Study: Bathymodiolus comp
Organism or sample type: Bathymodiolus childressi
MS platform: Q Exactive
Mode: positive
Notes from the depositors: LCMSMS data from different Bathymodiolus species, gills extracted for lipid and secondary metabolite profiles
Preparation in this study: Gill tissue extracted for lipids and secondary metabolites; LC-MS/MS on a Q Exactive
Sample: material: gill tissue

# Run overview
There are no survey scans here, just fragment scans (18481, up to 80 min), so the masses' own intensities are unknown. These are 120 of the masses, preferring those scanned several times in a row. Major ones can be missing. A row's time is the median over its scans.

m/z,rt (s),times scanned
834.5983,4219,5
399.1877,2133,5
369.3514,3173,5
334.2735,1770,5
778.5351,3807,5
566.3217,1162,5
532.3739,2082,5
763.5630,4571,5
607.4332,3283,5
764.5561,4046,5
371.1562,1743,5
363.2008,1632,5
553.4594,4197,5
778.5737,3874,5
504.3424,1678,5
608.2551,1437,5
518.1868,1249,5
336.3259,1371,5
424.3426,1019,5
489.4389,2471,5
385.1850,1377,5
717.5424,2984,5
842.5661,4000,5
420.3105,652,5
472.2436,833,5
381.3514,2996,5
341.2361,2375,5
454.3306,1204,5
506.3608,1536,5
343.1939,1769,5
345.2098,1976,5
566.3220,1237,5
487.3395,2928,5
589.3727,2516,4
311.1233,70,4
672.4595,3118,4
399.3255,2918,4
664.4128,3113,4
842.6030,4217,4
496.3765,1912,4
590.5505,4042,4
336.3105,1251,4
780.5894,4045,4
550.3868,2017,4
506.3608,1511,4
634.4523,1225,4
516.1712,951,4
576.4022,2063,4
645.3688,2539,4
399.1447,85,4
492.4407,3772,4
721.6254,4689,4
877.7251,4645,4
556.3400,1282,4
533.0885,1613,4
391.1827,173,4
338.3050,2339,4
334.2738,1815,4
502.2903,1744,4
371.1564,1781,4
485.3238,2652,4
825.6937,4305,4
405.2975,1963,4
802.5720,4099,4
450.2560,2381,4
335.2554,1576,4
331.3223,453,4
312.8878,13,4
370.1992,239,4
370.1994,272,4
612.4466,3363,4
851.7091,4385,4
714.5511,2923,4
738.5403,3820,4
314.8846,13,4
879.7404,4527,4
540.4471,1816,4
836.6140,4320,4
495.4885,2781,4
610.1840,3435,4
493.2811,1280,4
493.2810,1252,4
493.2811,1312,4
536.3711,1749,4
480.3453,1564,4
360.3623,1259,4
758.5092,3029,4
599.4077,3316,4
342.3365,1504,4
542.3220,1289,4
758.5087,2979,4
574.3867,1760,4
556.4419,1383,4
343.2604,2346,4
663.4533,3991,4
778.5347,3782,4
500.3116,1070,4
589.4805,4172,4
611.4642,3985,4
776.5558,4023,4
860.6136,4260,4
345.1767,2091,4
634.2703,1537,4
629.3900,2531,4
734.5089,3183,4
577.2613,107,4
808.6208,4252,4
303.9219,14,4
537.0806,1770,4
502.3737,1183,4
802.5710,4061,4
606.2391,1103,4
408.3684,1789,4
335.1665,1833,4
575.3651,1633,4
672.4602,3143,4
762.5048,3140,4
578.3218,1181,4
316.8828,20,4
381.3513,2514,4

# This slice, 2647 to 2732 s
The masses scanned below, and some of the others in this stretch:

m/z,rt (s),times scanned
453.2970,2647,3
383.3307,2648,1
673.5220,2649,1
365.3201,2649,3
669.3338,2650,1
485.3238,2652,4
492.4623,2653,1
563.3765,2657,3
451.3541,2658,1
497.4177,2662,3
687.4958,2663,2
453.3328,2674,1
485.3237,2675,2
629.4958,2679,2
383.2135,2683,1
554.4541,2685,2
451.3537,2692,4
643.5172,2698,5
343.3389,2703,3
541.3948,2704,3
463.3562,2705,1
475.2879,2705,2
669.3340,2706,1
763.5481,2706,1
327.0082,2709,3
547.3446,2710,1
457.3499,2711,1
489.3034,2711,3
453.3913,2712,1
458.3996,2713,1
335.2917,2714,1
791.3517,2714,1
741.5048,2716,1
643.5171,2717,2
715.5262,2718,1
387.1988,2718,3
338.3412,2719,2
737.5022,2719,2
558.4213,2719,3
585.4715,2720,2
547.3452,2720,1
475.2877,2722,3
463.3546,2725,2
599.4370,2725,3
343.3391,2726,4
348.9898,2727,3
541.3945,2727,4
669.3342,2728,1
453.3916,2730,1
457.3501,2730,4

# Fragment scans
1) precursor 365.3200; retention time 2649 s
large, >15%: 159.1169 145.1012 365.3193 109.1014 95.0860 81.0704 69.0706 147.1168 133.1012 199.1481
Ion formula C27H41+; adduct and structure open.
Candidates for C27H44O2 [M+H-2H2O]+, with the chance of each: CC(C)=CCCC(C)C1CCC2C3C(O)C=C4CC(O)CCC4(C)C3CCC12C 9%; cholesta-5,7-dien-3beta,25-diol, CC(CCCC(C)(C)O)C1CCC2C3=CC=C4CC(O)CCC4(C)C3CCC21C 4%; not listed 87%
Peaks: 365.3193 = C27H41+ (precursor); 199.1481 = C15H19+; 159.1169 = C12H15+; 147.1168 = C11H15+; 145.1012 = C11H13+; 133.1012 = C10H13+; 109.1014 = C8H13+; 95.0860 = C7H11+; 81.0704 = C6H9+; 69.0706 = C5H9+

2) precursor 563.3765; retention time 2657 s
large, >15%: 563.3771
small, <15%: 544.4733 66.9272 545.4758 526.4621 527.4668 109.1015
Ion formula C27H56NaO10+; adduct and structure open. Another ion of the same compound would help confirm this.

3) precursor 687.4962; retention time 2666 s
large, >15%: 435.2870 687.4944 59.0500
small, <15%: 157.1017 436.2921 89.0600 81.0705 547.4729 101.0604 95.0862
Ion formula probably C38H72O8P+. This spectrum alone may not be enough to confirm it.

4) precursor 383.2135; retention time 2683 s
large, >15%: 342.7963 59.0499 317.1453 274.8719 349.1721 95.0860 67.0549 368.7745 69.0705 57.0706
Fragments with one fitting formula: 95.0860 C7H11+, 69.0705 C5H9+, 67.0549 C5H7+, 59.0499 C3H7O+, 57.0706 C4H9+. No formula scored well. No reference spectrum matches.

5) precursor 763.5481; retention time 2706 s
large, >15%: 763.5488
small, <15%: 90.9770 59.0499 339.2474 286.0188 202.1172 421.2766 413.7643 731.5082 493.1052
Fragments with one fitting formula: 59.0499 C3H7O+. No formula scored well. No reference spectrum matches.

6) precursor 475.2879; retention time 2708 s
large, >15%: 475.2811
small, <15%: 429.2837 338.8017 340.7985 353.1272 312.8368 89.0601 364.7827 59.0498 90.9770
Precursor loses CH2O2 to 429.2837. Fragments with one fitting formula: 89.0601 C4H9O2+, 59.0498 C3H7O+. No formula scored well. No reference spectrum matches.

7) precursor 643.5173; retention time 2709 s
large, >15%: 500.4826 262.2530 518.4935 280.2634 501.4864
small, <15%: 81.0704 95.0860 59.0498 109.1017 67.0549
Ion formula C36H72N2O5P+; adduct and structure open.

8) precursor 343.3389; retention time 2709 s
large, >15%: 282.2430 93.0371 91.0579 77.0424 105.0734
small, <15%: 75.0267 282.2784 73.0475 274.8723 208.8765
No formula scored well. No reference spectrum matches.

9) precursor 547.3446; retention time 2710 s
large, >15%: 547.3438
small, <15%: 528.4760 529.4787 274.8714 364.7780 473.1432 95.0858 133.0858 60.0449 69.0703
Fragments with one fitting formula: 95.0858 C7H11+, 69.0703 C5H9+, 60.0449 C2H6NO+. No formula scored well. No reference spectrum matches.

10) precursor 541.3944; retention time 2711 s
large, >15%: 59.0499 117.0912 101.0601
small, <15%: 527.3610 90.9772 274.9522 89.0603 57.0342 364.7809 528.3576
[M+H]+ of C27H56O10; best candidate, uncertain: PPG (9), CC(O)COC(C)COC(C)COC(C)COC(C)COC(C)COC(C)COC(C)COC(C)CO. Likely class: Organooxygen compounds.
Candidates for C27H56O10 [M+H]+, with the chance of each: PPG (9), CC(O)COC(C)COC(C)COC(C)COC(C)COC(C)COC(C)COC(C)COC(C)CO 62%; not listed 38%
Peaks: 117.0912 = C6H13O2+; 101.0601 = C5H9O2+; 89.0603 = C4H9O2+; 59.0499 = C3H7O+; 57.0342 = C3H5O+

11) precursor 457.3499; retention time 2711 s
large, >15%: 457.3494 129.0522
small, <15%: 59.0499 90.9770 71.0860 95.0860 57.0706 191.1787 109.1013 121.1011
Fragments with one fitting formula: 121.1011 C9H13+, 109.1013 C8H13+, 95.0860 C7H11+, 71.0860 C5H11+, 59.0499 C3H7O+, 57.0706 C4H9+. No formula scored well. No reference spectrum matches.

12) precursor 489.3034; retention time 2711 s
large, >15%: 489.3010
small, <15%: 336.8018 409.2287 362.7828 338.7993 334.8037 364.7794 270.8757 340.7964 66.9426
No formula scored well. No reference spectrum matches.

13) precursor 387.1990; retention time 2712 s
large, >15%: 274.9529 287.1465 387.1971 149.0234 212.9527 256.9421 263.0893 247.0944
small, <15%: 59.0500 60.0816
Fragments with one fitting formula: 149.0234 C8H5O3+. No formula scored well. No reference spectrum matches.

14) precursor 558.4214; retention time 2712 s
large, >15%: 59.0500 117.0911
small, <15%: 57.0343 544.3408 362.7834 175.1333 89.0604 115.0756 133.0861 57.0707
[M+NH4]+ of C27H56O10; best candidate, uncertain: PPG (9), CC(O)COC(C)COC(C)COC(C)COC(C)COC(C)COC(C)COC(C)COC(C)CO. Likely class: Organooxygen compounds.
Candidates for C27H56O10 [M+NH4]+, with the chance of each: PPG (9), CC(O)COC(C)COC(C)COC(C)COC(C)COC(C)COC(C)COC(C)COC(C)CO 57%; not listed 43%
Peaks: 175.1333 = C9H19O3+; 117.0911 = C6H13O2+; 89.0604 = C4H9O2+; 59.0500 = C3H7O+; 57.0343 = C3H5O+

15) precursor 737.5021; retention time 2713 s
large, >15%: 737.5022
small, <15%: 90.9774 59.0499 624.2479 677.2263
Ion formula probably C36H74NaO13+. Another ion of the same compound would help confirm this.

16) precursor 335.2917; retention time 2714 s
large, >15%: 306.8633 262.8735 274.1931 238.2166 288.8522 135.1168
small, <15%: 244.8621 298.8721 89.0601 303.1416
Fragments with one fitting formula: 135.1168 C10H15+, 89.0601 C4H9O2+. No formula scored well. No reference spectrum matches.

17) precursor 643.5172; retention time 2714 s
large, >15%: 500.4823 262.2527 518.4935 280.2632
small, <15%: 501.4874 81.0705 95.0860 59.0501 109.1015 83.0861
Ion formula C36H72N2O5P+; adduct and structure open.

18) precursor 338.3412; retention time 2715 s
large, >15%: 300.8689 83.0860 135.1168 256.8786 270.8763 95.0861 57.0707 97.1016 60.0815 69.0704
Ion formula C22H44NO+; adduct and structure open.
Peaks: 135.1168 = C10H15+; 97.1016 = C7H13+; 95.0861 = C7H11+; 83.0860 = C6H11+; 69.0704 = C5H9+; 60.0815 = C3H10N+; 57.0707 = C4H9+

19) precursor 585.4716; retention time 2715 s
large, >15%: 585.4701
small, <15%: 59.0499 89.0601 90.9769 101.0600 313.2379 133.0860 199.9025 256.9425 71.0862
Fragments with one fitting formula: 133.0860 C6H13O3+, 101.0600 C5H9O2+, 89.0601 C4H9O2+, 71.0862 C5H11+, 59.0499 C3H7O+. No formula scored well. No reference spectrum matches.

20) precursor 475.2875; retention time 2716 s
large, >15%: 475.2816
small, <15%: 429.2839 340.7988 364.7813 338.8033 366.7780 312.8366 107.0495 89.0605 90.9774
Precursor loses CH2O2 to 429.2839. Fragments with one fitting formula: 107.0495 C7H7O+, 89.0605 C4H9O2+. No formula scored well. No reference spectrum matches.

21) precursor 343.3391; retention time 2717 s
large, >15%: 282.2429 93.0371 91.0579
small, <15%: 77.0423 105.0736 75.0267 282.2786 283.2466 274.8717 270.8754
No formula scored well. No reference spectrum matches.

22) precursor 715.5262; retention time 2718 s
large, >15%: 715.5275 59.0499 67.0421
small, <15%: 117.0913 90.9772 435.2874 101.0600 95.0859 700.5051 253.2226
Fragments with one fitting formula: 117.0913 C6H13O2+, 101.0600 C5H9O2+, 95.0859 C7H11+. No formula scored well. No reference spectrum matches.

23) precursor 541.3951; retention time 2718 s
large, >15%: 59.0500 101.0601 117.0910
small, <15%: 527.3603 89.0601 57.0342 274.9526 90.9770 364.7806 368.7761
[M+H]+ of C27H56O10; best candidate, uncertain: PPG (9), CC(O)COC(C)COC(C)COC(C)COC(C)COC(C)COC(C)COC(C)COC(C)CO. Likely class: Organooxygen compounds.
Candidates for C27H56O10 [M+H]+, with the chance of each: PPG (9), CC(O)COC(C)COC(C)COC(C)COC(C)COC(C)COC(C)COC(C)COC(C)CO 62%; not listed 38%
Peaks: 117.0910 = C6H13O2+; 101.0601 = C5H9O2+; 89.0601 = C4H9O2+; 59.0500 = C3H7O+; 57.0342 = C3H5O+

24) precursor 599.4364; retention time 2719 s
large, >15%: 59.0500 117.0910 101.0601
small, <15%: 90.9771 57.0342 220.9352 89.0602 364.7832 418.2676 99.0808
Tentatively CC(O)COC(C)COC(C)COC(C)COC(C)COCC(C)OCC(C)OCC(C)OCC(C)OCC(C)O or a related isomer (C30H62O11, [M+H]+). Likely class: Organooxygen compounds.
Peaks: 117.0910 = C6H13O2+; 101.0601 = C5H9O2+; 59.0500 = C3H7O+; 57.0342 = C3H5O+

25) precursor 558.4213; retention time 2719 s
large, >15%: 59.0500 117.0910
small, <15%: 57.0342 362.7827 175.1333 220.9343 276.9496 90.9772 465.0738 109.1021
[M+NH4]+ of C27H56O10; best candidate, uncertain: PPG (9), CC(O)COC(C)COC(C)COC(C)COC(C)COC(C)COC(C)COC(C)COC(C)CO. Likely class: Organooxygen compounds.
Candidates for C27H56O10 [M+NH4]+, with the chance of each: PPG (9), CC(O)COC(C)COC(C)COC(C)COC(C)COC(C)COC(C)COC(C)COC(C)CO 57%; not listed 43%
Peaks: 175.1333 = C9H19O3+; 117.0910 = C6H13O2+; 59.0500 = C3H7O+; 57.0342 = C3H5O+

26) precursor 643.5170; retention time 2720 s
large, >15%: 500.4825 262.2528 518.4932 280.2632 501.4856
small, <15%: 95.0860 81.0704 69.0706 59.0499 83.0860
Ion formula C36H72N2O5P+; adduct and structure open.

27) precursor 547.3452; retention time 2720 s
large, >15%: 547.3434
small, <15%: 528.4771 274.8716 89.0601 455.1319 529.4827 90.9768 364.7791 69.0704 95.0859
Fragments with one fitting formula: 95.0859 C7H11+, 89.0601 C4H9O2+, 69.0704 C5H9+. No formula scored well. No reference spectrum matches.

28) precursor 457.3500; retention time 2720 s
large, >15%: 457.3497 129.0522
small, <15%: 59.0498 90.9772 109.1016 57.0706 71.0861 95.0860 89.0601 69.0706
Fragments with one fitting formula: 109.1016 C8H13+, 95.0860 C7H11+, 89.0601 C4H9O2+, 71.0861 C5H11+, 69.0706 C5H9+, 59.0498 C3H7O+, 57.0706 C4H9+. No formula scored well. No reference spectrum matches.

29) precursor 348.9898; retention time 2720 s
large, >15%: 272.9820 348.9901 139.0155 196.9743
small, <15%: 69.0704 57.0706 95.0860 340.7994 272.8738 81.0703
Ion formula C9H18Cl3NaO4P+; adduct and structure open.

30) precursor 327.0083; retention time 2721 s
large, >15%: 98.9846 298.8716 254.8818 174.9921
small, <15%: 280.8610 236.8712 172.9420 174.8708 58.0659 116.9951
Ion formula probably C9H19Cl3O4P+. Likely class: Organic phosphoric acids and derivatives.
Candidates for C9H18Cl3O4P [M+H]+, with the chance of each: Tris(1-chloro-2-propyl)phosphate, CC(CCl)OP(=O)(OC(C)CCl)OC(C)CCl 22%; not listed 78%

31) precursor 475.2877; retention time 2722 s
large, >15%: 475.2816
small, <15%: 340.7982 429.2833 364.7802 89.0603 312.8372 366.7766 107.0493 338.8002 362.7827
Precursor loses CH2O2 to 429.2833. Fragments with one fitting formula: 107.0493 C7H7O+, 89.0603 C4H9O2+. No formula scored well. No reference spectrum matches.

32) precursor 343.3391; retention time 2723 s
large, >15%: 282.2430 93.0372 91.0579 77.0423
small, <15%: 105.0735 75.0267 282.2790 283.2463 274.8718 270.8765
No formula scored well. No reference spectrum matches.

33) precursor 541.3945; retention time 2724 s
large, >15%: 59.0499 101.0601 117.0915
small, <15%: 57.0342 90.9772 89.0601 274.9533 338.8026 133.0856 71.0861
[M+H]+ of C27H56O10; best candidate, uncertain: PPG (9), CC(O)COC(C)COC(C)COC(C)COC(C)COC(C)COC(C)COC(C)COC(C)CO. Likely class: Organooxygen compounds.
Candidates for C27H56O10 [M+H]+, with the chance of each: PPG (9), CC(O)COC(C)COC(C)COC(C)COC(C)COC(C)COC(C)COC(C)COC(C)CO 63%; not listed 37%
Peaks: 117.0915 = C6H13O2+; 101.0601 = C5H9O2+; 89.0601 = C4H9O2+; 59.0499 = C3H7O+; 57.0342 = C3H5O+

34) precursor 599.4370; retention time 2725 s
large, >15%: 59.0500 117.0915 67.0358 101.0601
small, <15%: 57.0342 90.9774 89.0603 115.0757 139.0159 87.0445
Tentatively CC(O)COC(C)COC(C)COC(C)COC(C)COCC(C)OCC(C)OCC(C)OCC(C)OCC(C)O or a related isomer (C30H62O11, [M+H]+). Likely class: Organooxygen compounds.
Peaks: 117.0915 = C6H13O2+; 115.0757 = C6H11O2+; 101.0601 = C5H9O2+; 89.0603 = C4H9O2+; 59.0500 = C3H7O+; 57.0342 = C3H5O+

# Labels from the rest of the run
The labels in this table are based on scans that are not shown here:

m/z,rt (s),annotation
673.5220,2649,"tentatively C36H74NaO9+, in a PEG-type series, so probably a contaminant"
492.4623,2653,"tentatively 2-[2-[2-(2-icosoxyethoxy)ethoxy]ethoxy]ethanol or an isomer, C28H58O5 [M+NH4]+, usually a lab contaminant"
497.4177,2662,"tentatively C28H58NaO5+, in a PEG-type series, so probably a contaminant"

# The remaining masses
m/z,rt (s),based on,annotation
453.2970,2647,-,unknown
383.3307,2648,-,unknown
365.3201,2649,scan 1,C27H41+
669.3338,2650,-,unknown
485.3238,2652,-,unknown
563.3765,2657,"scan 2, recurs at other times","probably C27H56NaO10+ (perhaps background, or a peak's tail)"
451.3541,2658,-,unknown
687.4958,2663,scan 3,tentatively C38H72O8P+
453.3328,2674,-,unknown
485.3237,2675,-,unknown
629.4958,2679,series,"probably an ethoxylated polymer, one of a series 44.026 Da apart in neutral mass"
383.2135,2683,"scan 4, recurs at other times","unknown (perhaps background, or a peak's tail)"
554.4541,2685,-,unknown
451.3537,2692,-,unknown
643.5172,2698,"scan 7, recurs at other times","probably C36H72N2O5P+ (perhaps background, or a peak's tail)"
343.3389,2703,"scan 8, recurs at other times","unknown (perhaps background, or a peak's tail)"
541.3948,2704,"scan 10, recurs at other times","tentatively PPG (9), C27H56O10 [M+H]+, usually a lab contaminant (perhaps background, or a peak's tail)"
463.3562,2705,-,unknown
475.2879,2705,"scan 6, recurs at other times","unknown (perhaps background, or a peak's tail)"
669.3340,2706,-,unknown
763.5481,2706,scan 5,unknown
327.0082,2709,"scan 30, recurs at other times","tentatively C9H19Cl3O4P+ (perhaps background, or a peak's tail)"
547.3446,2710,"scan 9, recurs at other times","unknown (perhaps background, or a peak's tail)"
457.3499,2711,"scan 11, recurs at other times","unknown (perhaps background, or a peak's tail)"
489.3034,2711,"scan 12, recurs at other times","unknown (perhaps background, or a peak's tail)"
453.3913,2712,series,"probably an ethoxylated polymer, one of a series 44.026 Da apart in neutral mass"
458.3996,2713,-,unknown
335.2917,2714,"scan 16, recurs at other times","unknown (perhaps background, or a peak's tail)"
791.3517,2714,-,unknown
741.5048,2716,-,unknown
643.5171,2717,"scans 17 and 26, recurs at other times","probably C36H72N2O5P+ (perhaps background, or a peak's tail)"
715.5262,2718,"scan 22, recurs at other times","unknown (perhaps background, or a peak's tail)"
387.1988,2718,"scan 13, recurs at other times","unknown (perhaps background, or a peak's tail)"
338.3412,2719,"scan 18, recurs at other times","C22H44NO+ (perhaps background, or a peak's tail)"
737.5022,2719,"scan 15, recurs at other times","tentatively C36H74NaO13+ (perhaps background, or a peak's tail)"
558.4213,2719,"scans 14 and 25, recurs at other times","tentatively PPG (9), C27H56O10 [M+NH4]+, usually a lab contaminant (perhaps background, or a peak's tail)"
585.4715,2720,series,"probably an ethoxylated polymer, one of a series 44.026 Da apart in neutral mass"
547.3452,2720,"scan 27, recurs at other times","unknown (perhaps background, or a peak's tail)"
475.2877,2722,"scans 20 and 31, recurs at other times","unknown (perhaps background, or a peak's tail)"
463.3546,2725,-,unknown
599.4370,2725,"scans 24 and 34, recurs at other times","tentatively CC(O)COC(C)COC(C)COC(C)COC(C)COCC(C)OCC(C)OCC(C)OCC(C)OCC(C)O or an isomer, C30H62O11 [M+H]+, usually a lab contaminant (perhaps background, or a peak's tail)"
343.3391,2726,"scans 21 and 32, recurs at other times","unknown (perhaps background, or a peak's tail)"
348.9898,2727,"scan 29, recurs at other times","probably C9H18Cl3NaO4P+ (perhaps background, or a peak's tail)"
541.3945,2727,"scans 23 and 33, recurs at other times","tentatively PPG (9), C27H56O10 [M+H]+, usually a lab contaminant (perhaps background, or a peak's tail)"
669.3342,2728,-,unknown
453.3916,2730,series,"probably an ethoxylated polymer, one of a series 44.026 Da apart in neutral mass"
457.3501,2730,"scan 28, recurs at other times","unknown (perhaps background, or a peak's tail)"